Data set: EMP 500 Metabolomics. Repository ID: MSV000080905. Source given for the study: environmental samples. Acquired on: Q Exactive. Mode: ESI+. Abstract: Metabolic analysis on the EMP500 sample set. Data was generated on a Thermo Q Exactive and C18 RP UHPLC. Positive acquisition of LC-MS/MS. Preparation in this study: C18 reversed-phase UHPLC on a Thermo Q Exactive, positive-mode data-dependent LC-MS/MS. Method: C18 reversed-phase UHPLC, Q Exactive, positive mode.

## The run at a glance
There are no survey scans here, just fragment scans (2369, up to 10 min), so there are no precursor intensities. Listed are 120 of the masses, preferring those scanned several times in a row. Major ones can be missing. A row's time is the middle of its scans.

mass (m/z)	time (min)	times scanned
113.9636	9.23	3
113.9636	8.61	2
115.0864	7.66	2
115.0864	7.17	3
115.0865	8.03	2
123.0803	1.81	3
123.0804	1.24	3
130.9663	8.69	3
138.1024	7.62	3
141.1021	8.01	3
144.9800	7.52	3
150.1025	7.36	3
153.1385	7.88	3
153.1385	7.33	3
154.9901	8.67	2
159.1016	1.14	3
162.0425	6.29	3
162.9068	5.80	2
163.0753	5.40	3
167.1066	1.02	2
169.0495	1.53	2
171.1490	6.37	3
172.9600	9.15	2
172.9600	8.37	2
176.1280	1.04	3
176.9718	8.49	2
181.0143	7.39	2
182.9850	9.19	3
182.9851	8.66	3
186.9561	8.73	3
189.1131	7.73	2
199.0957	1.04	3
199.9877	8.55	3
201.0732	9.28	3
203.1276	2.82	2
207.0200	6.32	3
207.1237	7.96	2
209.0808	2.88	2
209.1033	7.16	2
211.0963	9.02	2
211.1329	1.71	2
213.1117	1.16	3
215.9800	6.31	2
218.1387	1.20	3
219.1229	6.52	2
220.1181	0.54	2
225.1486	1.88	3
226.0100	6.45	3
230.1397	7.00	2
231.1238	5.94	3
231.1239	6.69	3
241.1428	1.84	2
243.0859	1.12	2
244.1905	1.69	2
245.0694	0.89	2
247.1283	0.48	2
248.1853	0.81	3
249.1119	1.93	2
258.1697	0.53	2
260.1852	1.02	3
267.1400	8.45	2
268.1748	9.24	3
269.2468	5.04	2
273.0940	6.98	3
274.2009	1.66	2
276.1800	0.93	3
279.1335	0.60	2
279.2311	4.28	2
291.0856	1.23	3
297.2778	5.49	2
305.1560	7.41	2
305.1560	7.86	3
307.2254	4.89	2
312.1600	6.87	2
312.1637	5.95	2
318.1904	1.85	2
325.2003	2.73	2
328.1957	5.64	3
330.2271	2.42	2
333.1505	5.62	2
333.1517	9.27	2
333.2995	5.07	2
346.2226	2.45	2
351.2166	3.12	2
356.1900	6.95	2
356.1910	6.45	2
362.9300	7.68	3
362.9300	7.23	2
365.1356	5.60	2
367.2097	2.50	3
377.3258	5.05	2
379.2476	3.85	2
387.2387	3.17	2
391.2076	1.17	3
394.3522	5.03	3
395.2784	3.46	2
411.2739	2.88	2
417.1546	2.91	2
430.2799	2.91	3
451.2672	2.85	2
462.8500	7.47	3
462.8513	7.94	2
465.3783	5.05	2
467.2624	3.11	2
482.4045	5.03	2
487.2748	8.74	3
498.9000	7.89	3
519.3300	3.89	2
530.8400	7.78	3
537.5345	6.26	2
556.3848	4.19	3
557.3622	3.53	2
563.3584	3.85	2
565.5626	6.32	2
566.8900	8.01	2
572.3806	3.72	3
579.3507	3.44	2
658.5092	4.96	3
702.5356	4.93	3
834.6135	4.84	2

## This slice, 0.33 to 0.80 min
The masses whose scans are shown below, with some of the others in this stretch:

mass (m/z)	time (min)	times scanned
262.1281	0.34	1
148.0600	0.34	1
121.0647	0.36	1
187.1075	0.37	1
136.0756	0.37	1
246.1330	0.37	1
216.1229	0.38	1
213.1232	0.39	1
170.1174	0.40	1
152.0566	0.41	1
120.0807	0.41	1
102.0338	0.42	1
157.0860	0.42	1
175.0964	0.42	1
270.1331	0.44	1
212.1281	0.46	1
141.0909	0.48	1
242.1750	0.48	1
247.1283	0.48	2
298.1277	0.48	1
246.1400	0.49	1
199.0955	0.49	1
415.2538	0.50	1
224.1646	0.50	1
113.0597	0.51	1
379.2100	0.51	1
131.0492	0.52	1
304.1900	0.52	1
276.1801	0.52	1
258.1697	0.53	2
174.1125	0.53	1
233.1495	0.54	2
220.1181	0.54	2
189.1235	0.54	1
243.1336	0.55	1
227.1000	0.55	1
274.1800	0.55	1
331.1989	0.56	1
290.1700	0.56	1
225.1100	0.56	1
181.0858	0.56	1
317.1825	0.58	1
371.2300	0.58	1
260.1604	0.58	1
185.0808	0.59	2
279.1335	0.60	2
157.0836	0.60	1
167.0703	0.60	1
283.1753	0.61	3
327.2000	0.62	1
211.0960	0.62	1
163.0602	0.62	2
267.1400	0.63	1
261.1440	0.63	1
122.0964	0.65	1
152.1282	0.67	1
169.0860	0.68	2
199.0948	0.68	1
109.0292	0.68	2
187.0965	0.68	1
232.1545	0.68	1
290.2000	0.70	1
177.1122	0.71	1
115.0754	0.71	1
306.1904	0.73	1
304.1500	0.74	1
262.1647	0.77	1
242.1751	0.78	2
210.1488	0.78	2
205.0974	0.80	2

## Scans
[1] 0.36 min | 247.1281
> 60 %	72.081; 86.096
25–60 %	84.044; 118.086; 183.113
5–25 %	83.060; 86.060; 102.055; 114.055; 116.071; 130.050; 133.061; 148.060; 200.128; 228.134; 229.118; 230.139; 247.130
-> Ion C10H19N2O5+, likely [M+H]+ of C10H18N2O5; structure open. Likely class: Carboxylic acids and derivatives.
Candidates for C10H18N2O5 [M+H]+, with the chance of each: Ile-Asp, CCC(C)C(N)C(=O)NC(CC(=O)O)C(=O)O 13% | Leu-Asp, CC(C)CC(N)C(=O)NC(CC(=O)O)C(=O)O 11% | Asp-Ile, CCC(C)C(NC(=O)C(N)CC(=O)O)C(=O)O 7% | other 69%
Annotated peaks: 247.130 C10H19N2O5+ (precursor) | 229.118 C10H17N2O4+ (loss of H2O) | 183.113 C9H15N2O2+ (loss of CH2O2 + H2O) | 148.060 C5H10NO4+ (loss of C5H9NO) | 133.061 C4H9N2O3+ | 130.050 C5H8NO3+ | 118.086 C5H12NO2+ | 116.071 C5H10NO2+ | 114.055 C5H8NO2+ | 102.055 C4H8NO2+ | 86.096 C5H12N+ | 86.060 C4H8NO+ | 84.044 C4H6NO+ | 83.060 C4H7N2+ | 72.081 C4H10N+

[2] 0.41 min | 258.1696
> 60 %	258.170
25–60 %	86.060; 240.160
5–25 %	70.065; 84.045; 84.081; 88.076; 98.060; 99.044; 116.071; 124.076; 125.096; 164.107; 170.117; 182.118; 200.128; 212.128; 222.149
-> The ion is C13H24NO4+.
Annotated peaks: 258.170 C13H24NO4+ (precursor) | 240.160 C13H22NO3+ (loss of H2O) | 222.149 C13H20NO2+ (loss of 2 H2O) | 212.128 C11H18NO3+ (loss of C2H6O) | 200.128 C10H18NO3+ (loss of C3H6O) | 182.118 C10H16NO2+ (loss of C3H8O2) | 170.117 C9H16NO2+ (loss of C4H8O2) | 164.107 C10H14NO+ | 125.096 C8H13O+ | 124.076 C7H10NO+ | 116.071 C5H10NO2+ | 99.044 C5H7O2+ | 98.060 C5H8NO+ | 88.076 C4H10NO+ | 86.060 C4H8NO+ | 84.081 C5H10N+ | 84.045 C4H6NO+ | 70.065 C4H8N+

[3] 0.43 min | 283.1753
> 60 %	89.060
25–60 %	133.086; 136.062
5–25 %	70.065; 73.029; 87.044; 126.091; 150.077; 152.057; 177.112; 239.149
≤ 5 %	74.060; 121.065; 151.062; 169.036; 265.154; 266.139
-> Tentatively Hexaethylene glycol, OCCOCCOCCOCCOCCOCCO (C12H26O7, [M+H]+). Likely class: Organooxygen compounds.
Candidates for C12H26O7 [M+H]+, with the chance of each: Hexaethylene glycol, OCCOCCOCCOCCOCCOCCO 58% | CC(OCCOCCO)OC(C)OCCOCCO 4% | other 38%
Annotated peaks: 239.149 C10H23O6+ (loss of C2H4O) | 177.112 C8H17O4+ | 133.086 C6H13O3+ | 89.060 C4H9O2+ | 87.044 C4H7O2+ | 73.029 C3H5O2+

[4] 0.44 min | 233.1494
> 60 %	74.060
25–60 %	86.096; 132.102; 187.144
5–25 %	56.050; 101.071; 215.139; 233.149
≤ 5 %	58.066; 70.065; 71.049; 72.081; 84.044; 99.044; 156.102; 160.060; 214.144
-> Ion C10H21N2O4+, likely [M+H]+ of C10H20N2O4; structure open. Likely class: Carboxylic acids and derivatives.
Annotated peaks: 233.149 C10H21N2O4+ (precursor) | 215.139 C10H19N2O3+ (loss of H2O) | 187.144 C9H19N2O2+ (loss of CH2O2) | 132.102 C6H14NO2+ | 101.071 C4H9N2O+ | 86.096 C5H12N+ | 84.044 C4H6NO+ | 74.060 C3H8NO+ | 70.065 C4H8N+ | 58.066 C3H8N+ | 56.050 C3H6N+

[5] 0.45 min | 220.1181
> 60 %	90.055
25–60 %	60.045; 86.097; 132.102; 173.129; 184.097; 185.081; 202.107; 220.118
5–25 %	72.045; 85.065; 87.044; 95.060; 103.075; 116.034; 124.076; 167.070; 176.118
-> Likely pantothenic acid, CC(C)(CO)C(O)C(=O)NCCC(=O)O (C9H17NO5, [M+H]+).
Candidates for C9H17NO5 [M+H]+, with the chance of each: pantothenic acid, CC(C)(CO)C(O)C(=O)NCCC(=O)O 80% | other 20%
Annotated peaks: 220.118 C9H18NO5+ (precursor) | 202.107 C9H16NO4+ (loss of H2O) | 185.081 C9H13O4+ (loss of H2O + NH3) | 184.097 C9H14NO3+ (loss of 2 H2O) | 167.070 C9H11O3+ (loss of 2 H2O + NH3) | 132.102 C6H14NO2+ (loss of C3H4O3) | 124.076 C7H10NO+ | 116.034 C4H6NO3+ (*C(=O)NCCC(=O)O) | 103.075 C5H11O2+ (*C(O)C(C)(C)CO) | 90.055 C3H8NO2+ | 87.044 C4H7O2+ | 86.097 C5H12N+ | 85.065 C5H9O+ | 72.045 C3H6NO+ | 60.045 C2H6NO+

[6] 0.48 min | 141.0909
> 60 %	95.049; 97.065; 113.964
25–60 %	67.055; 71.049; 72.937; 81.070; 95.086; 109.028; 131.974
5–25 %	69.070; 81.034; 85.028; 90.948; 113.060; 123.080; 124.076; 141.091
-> Precursor loses C2H4 to 113.060, CH2O2 to 95.086, C2H6O to 95.049, C2H4O2 to 81.070. Small ions: 123.080 C8H11O+, 113.060 C6H9O2+, 97.065 C6H9O+, 95.086 C7H11+, 95.049 C6H7O+, 85.028 C4H5O2+, 81.070 C6H9+, 81.034 C5H5O+, 71.049 C4H7O+, 69.070 C5H9+, 67.055 C5H7+.

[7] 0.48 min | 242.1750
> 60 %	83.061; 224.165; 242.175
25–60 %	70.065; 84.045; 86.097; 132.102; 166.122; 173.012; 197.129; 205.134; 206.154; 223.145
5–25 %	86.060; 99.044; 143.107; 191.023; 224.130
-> Ion formula probably C13H24NO3+.
Annotated peaks: 242.175 C13H24NO3+ (precursor) | 224.165 C13H22NO2+ (loss of H2O) | 206.154 C13H20NO+ (loss of 2 H2O) | 166.122 C10H16NO+ (loss of C3H8O2) | 143.107 C8H15O2+ (loss of C5H9NO) | 132.102 C6H14NO2+ | 99.044 C5H7O2+ | 86.097 C5H12N+ | 86.060 C4H8NO+ | 84.045 C4H6NO+ | 70.065 C4H8N+

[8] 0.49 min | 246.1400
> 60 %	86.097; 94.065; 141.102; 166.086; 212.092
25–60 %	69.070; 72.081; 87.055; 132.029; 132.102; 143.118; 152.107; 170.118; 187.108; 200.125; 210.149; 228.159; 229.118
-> Small ions: 170.118 C9H16NO2+, 143.118 C7H15N2O+, 141.102 C7H13N2O+, 87.055 C3H7N2O+.

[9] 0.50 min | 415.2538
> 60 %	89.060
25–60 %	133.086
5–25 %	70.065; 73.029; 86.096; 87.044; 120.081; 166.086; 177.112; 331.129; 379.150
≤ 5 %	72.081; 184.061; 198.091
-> Small ions: 133.086 C6H13O3+, 120.081 C8H10N+, 89.060 C4H9O2+, 87.044 C4H7O2+, 86.096 C5H12N+, 73.029 C3H5O2+, 70.065 C4H8N+. Possible markers: 133.086 (polyethylene glycol unit), 120.081 (phenylalanine immonium), 89.060 (polyethylene glycol unit). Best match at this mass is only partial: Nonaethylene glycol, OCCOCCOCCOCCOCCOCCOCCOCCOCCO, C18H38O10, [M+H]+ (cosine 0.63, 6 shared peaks).

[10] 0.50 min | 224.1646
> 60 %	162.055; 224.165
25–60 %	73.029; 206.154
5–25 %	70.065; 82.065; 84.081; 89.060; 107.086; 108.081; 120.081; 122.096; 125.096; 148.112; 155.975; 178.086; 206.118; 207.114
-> Ion C13H22NO2+, likely [M+H]+ of C13H21NO2; structure open.
Annotated peaks: 224.165 C13H22NO2+ (precursor) | 206.154 C13H20NO+ (loss of H2O) | 148.112 C10H14N+ (loss of C3H8O2) | 125.096 C8H13O+ (loss of C5H9NO) | 122.096 C8H12N+ | 120.081 C8H10N+ | 108.081 C7H10N+ | 107.086 C8H11+ | 84.081 C5H10N+ | 82.065 C5H8N+ | 73.029 C3H5O2+ | 70.065 C4H8N+

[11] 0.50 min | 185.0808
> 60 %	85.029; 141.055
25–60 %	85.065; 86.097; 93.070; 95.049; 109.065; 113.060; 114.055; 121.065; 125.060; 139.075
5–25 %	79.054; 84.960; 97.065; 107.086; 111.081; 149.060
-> Precursor loses CH2O2 to 139.075, C2H4O2 to 125.060, CH2O2 + H2O to 121.065, C2H2O3 to 111.081. Small ions: 141.055 C7H9O3+, 125.060 C7H9O2+, 121.065 C8H9O+, 114.055 C5H8NO2+, 113.060 C6H9O2+, 111.081 C7H11O+, 109.065 C7H9O+, 107.086 C8H11+, 97.065 C6H9O+, 95.049 C6H7O+, 93.070 C7H9+, 85.065 C5H9O+, 85.029 C4H5O2+, 79.054 C6H7+.

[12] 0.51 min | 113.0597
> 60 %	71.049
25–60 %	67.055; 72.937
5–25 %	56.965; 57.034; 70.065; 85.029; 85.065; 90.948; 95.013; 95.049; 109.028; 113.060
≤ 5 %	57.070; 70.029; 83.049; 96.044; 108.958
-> Precursor loses H2O to 95.049, CO to 85.065, C2H2O to 71.049, CH2O2 to 67.055. Small ions: 95.049 C6H7O+, 85.065 C5H9O+, 85.029 C4H5O2+, 71.049 C4H7O+, 67.055 C5H7+, 57.034 C3H5O+.

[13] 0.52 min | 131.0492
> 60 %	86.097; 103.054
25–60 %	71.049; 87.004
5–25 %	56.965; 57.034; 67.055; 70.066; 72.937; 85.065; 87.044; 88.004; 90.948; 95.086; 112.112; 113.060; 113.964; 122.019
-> Precursor loses CO to 103.054. Small ions: 103.054 C8H7+, 70.066 C4H8N+, 67.055 C5H7+, 57.034 C3H5O+.

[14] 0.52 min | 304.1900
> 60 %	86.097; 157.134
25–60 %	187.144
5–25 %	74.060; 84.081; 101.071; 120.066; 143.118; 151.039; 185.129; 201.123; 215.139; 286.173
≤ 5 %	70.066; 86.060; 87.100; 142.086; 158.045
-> Small ions: 157.134 C8H17N2O+, 143.118 C7H15N2O+, 120.066 C4H10NO3+, 101.071 C4H9N2O+, 86.097 C5H12N+, 84.081 C5H10N+, 74.060 C3H8NO+. Possible markers: 86.097 (leucine or isoleucine immonium).

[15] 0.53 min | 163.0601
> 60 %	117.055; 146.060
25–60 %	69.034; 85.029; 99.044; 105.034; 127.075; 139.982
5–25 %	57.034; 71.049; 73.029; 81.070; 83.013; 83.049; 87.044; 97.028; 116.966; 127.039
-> The ion is C6H11O5+.
Annotated peaks: 127.039 C6H7O3+ (loss of 2 H2O) | 117.055 C5H9O3+ (loss of CH2O2) | 99.044 C5H7O2+ (loss of CH2O2 + H2O) | 97.028 C5H5O2+ | 87.044 C4H7O2+ (loss of C2H4O3) | 85.029 C4H5O2+ (loss of C2H6O3) | 83.049 C5H7O+ (loss of CH4O4) | 83.013 C4H3O2+ | 73.029 C3H5O2+ (loss of C3H6O3) | 71.049 C4H7O+ (loss of C2H4O4) | 69.034 C4H5O+ (loss of C2H6O4) | 57.034 C3H5O+

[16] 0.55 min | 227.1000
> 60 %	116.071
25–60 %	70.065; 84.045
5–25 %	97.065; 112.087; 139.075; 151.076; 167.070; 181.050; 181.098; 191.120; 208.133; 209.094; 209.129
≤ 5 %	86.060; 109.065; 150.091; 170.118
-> Small ions: 116.071 C5H10NO2+, 97.065 C6H9O+, 84.045 C4H6NO+, 70.065 C4H8N+. Possible markers: 84.045 (glutamate or glutamine fragment), 70.065 (proline immonium).

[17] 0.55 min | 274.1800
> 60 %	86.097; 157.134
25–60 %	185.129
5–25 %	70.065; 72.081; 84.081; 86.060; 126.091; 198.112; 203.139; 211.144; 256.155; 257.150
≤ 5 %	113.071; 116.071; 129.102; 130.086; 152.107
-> Ion formula probably C17H24NO2+. A better scan would help confirm this.

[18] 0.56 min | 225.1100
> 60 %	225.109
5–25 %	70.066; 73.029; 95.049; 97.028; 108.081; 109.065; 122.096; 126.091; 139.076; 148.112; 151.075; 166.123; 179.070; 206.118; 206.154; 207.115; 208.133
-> Small ions: 148.112 C10H14N+, 122.096 C8H12N+, 108.081 C7H10N+, 73.029 C3H5O2+, 70.066 C4H8N+. Possible markers: 70.066 (proline immonium).

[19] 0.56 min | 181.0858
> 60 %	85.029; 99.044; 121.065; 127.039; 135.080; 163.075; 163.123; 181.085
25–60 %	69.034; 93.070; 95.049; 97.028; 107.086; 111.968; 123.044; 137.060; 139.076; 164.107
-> Precursor loses H2O to 163.075, C2H2O to 139.076, CH2O2 to 135.080, C2H4O2 to 121.065. Small ions: 135.080 C9H11O+, 127.039 C6H7O3+, 123.044 C7H7O2+, 121.065 C8H9O+, 107.086 C8H11+, 99.044 C5H7O2+, 97.028 C5H5O2+, 95.049 C6H7O+, 93.070 C7H9+, 85.029 C4H5O2+, 69.034 C4H5O+.

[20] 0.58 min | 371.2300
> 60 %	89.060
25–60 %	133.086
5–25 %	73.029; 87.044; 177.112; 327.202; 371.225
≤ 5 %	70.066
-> [M+H]+ of C16H34O9; probably Octaethylene glycol, OCCOCCOCCOCCOCCOCCOCCOCCO or a near isomer.
Candidates for C16H34O9 [M+H]+, with the chance of each: Octaethylene glycol, OCCOCCOCCOCCOCCOCCOCCOCCO 46% | other 54%
Annotated peaks: 371.225 C16H35O9+ (precursor) | 327.202 C14H31O8+ (loss of C2H4O) | 177.112 C8H17O4+ | 133.086 C6H13O3+ | 89.060 C4H9O2+ | 87.044 C4H7O2+ | 73.029 C3H5O2+

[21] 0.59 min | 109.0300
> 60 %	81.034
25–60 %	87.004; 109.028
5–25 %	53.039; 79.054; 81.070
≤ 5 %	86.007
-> Ion C6H5O2+, likely [M+H]+ of C6H4O2; structure open.
Candidates for C6H4O2 [M+H]+, with the chance of each: 1,4-benzoquinone, O=C1C=CC(=O)C=C1 30% | 1,2-Benzoquinone, O=C1C=CC=CC1=O 7% | 7-oxabicyclo[2.2.1]hepta-3,5-dien-2-one, O=C1C=C2C=CC1O2 4% | other 59%
Annotated peaks: 109.028 C6H5O2+ (precursor) | 81.034 C5H5O+ (loss of CO) | 53.039 C4H5+ (loss of C2O2)

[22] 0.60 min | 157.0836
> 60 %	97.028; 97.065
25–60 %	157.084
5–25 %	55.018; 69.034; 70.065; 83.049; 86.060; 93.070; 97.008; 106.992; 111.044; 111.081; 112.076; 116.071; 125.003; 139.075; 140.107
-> Small ions: 116.071 C5H10NO2+, 112.076 C6H10NO+, 111.044 C6H7O2+, 97.028 C5H5O2+, 86.060 C4H8NO+, 83.049 C5H7O+.

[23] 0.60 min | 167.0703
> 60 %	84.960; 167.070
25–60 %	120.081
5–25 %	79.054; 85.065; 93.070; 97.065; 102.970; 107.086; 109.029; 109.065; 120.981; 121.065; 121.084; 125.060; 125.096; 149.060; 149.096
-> Precursor loses H2O to 149.060, C2H2O to 125.060, CH2O2 to 121.065. Small ions: 125.060 C7H9O2+, 121.065 C8H9O+, 109.065 C7H9O+, 109.029 C6H5O2+, 107.086 C8H11+, 97.065 C6H9O+, 93.070 C7H9+, 85.065 C5H9O+, 79.054 C6H7+.

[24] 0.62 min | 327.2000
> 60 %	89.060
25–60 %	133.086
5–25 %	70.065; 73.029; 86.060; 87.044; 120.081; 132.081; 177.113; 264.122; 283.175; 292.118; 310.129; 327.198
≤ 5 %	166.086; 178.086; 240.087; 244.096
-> Likely heptaethylene glycol, OCCOCCOCCOCCOCCOCCOCCO (C14H30O8, [M+H]+). A better scan would help confirm this.
Candidates for C14H30O8 [M+H]+, with the chance of each: heptaethylene glycol, OCCOCCOCCOCCOCCOCCOCCO 81% | other 19%
Annotated peaks: 327.198 C14H31O8+ (precursor) | 283.175 C12H27O7+ (loss of C2H4O) | 177.113 C8H17O4+ (*CCOCCOCCOCCO) | 133.086 C6H13O3+ (*CCOCCOCCO) | 89.060 C4H9O2+ (*CCOCCO) | 87.044 C4H7O2+ | 73.029 C3H5O2+

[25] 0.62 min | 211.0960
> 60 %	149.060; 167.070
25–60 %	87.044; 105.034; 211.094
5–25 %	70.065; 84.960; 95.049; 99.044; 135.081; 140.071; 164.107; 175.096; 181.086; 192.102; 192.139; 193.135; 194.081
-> Precursor loses CH2O to 181.086. Small ions: 140.071 C7H10NO2+, 135.081 C9H11O+, 99.044 C5H7O2+, 95.049 C6H7O+, 87.044 C4H7O2+, 70.065 C4H8N+. Possible markers: 70.065 (proline immonium).

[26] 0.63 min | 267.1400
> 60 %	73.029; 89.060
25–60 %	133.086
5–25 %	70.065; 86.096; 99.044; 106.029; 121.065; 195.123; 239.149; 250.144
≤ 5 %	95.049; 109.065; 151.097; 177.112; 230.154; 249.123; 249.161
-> Small ions: 121.065 C8H9O+, 99.044 C5H7O2+, 89.060 C4H9O2+, 73.029 C3H5O2+. Possible markers: 89.060 (polyethylene glycol unit).

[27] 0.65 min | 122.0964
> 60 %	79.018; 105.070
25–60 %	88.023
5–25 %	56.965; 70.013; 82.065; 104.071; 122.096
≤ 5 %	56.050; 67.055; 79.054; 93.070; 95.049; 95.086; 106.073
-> The ion is C8H12N+. Much of the strong signal is not assigned to this ion.

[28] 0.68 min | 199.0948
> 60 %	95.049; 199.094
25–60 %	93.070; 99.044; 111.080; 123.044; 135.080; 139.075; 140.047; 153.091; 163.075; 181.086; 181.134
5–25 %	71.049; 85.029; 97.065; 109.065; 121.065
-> Small ions: 135.080 C9H11O+, 123.044 C7H7O2+, 121.065 C8H9O+, 111.080 C7H11O+, 109.065 C7H9O+, 99.044 C5H7O2+, 97.065 C6H9O+, 95.049 C6H7O+, 93.070 C7H9+, 85.029 C4H5O2+, 71.049 C4H7O+.

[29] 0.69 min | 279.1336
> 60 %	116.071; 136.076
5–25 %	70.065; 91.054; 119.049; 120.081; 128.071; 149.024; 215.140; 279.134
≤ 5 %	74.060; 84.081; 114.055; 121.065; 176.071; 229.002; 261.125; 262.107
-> [M+H]+ of C14H18N2O4. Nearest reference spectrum tyrosyl-proline, NC(Cc1ccc(O)cc1)C(=O)N1CCCC1C(=O)O; the fit is partial, so an isomer is as likely. Class: Organic acids and derivatives > Carboxylic acids and derivatives.
Annotated peaks: 279.134 C14H19N2O4+ (precursor) | 262.107 C14H16NO4+ (loss of NH3) | 149.024 C8H5O3+ | 136.076 C8H10NO+ | 121.065 C8H9O+ | 120.081 C8H10N+ | 119.049 C8H7O+ | 116.071 C5H10NO2+ | 114.055 C5H8NO2+ | 91.054 C7H7+ | 84.081 C5H10N+ | 70.065 C4H8N+

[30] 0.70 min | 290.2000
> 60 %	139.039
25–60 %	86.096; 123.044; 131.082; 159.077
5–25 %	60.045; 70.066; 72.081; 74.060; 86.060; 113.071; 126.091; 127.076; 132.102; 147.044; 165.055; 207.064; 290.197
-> Small ions: 113.071 C5H9N2O+, 86.096 C5H12N+, 86.060 C4H8NO+, 74.060 C3H8NO+, 72.081 C4H10N+, 70.066 C4H8N+, 60.045 C2H6NO+. Possible markers: 86.096 (leucine or isoleucine immonium).

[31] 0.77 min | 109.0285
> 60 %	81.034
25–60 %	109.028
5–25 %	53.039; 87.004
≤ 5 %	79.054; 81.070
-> The ion is C6H5O2+.
Candidates, with the chance of each: 1,4-benzoquinone, O=C1C=CC(=O)C=C1 as [M+H]+ 27% | 5-Hydroxymethyl-2-furancarboxaldehyde, O=Cc1ccc(CO)o1 as [M+H-H2O]+ 10% | 1,2-Benzoquinone, O=C1C=CC=CC1=O as [M+H]+ 6% | other 57%
Annotated peaks: 109.028 C6H5O2+ (precursor) | 81.034 C5H5O+ (loss of CO) | 53.039 C4H5+ (loss of C2O2)

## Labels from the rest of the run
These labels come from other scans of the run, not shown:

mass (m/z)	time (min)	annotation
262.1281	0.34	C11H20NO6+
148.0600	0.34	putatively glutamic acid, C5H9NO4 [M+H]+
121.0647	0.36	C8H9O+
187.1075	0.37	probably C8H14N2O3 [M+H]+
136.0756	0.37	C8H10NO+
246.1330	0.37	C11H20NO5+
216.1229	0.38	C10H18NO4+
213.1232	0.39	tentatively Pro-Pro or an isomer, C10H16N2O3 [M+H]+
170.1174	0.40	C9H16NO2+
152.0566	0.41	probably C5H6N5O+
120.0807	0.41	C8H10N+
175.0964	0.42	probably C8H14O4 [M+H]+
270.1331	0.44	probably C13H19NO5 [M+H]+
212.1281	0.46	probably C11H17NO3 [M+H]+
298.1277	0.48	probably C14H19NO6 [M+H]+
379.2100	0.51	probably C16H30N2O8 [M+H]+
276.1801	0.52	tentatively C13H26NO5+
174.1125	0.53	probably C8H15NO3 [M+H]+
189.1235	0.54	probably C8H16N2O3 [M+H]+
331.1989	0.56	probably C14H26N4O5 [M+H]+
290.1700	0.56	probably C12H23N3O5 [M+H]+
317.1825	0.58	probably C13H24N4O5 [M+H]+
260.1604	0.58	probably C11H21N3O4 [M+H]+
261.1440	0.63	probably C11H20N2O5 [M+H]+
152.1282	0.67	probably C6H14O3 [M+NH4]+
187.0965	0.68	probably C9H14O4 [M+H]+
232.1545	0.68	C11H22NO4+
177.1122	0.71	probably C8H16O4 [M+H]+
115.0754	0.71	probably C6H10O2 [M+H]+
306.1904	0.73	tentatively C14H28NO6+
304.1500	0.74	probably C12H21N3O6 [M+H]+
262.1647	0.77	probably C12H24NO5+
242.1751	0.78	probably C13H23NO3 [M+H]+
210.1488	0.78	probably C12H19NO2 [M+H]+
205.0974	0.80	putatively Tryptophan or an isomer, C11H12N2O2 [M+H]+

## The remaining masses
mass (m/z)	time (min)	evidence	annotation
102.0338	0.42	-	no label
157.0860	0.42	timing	probably [M+H-H2O]+ of the molecule that gives 175.0964 (C8H14O4)
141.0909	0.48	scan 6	no label
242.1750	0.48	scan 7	tentatively C13H24NO3+
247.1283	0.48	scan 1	probably C10H18N2O5 [M+H]+
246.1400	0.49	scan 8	no label
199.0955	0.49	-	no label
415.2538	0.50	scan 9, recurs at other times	no label (perhaps background, or a peak's tail)
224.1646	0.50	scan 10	probably C13H21NO2 [M+H]+
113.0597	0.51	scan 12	no label
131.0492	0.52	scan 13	no label
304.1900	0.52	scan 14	no label
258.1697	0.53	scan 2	C13H24NO4+
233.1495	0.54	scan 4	probably C10H20N2O4 [M+H]+
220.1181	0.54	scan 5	likely pantothenic acid, C9H17NO5 [M+H]+
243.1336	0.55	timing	probably [M+H-NH3]+ of the molecule that gives 260.1604 (C11H21N3O4)
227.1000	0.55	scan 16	no label
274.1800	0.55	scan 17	tentatively C17H24NO2+
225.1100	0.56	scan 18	no label
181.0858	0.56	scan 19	no label
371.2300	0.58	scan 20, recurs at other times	likely Octaethylene glycol or an isomer, C16H34O9 [M+H]+, usually a lab contaminant (perhaps background, or a peak's tail)
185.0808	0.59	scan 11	no label
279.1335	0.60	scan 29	tentatively tyrosyl-proline or an isomer, C14H18N2O4 [M+H]+
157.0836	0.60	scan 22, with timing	probably [M+Na]+ of the molecule that gives 152.1282 (C6H14O3)
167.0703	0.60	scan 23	no label
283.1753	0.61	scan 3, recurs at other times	tentatively Hexaethylene glycol, C12H26O7 [M+H]+, usually a lab contaminant (perhaps background, or a peak's tail)
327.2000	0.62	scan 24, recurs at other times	likely heptaethylene glycol, C14H30O8 [M+H]+, usually a lab contaminant (perhaps background, or a peak's tail)
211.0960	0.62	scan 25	no label
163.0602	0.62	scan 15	C6H11O5+
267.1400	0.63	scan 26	no label
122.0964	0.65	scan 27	probably C8H12N+ (the spectrum may be mixed)
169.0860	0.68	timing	probably [M+H-H2O]+ of the molecule that gives 187.0965 (C9H14O4)
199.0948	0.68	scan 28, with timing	probably [M+Na]+ of the molecule that gives 177.1122 (C8H16O4)
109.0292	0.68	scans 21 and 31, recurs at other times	probably C6H4O2 [M+H]+ (perhaps background, or a peak's tail)
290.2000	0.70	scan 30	no label

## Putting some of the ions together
- At 0.42 min, 2 masses probably come from one molecule, C8H14O4: 175.0964 [M+H]+ and 157.0860 [M+H-H2O]+.
- At 0.58 min, 2 masses probably come from one molecule, C11H21N3O4: 260.1604 [M+H]+ and 243.1336 [M+H-NH3]+.
- At 0.67 min, 2 masses probably come from one molecule, C6H14O3: 152.1282 [M+NH4]+ and 157.0836 [M+Na]+.
- At 0.68 min, 2 masses probably come from one molecule, C9H14O4: 187.0965 [M+H]+ and 169.0860 [M+H-H2O]+.
- At 0.71 min, 2 masses probably come from one molecule, C8H16O4: 177.1122 [M+H]+ and 199.0948 [M+Na]+.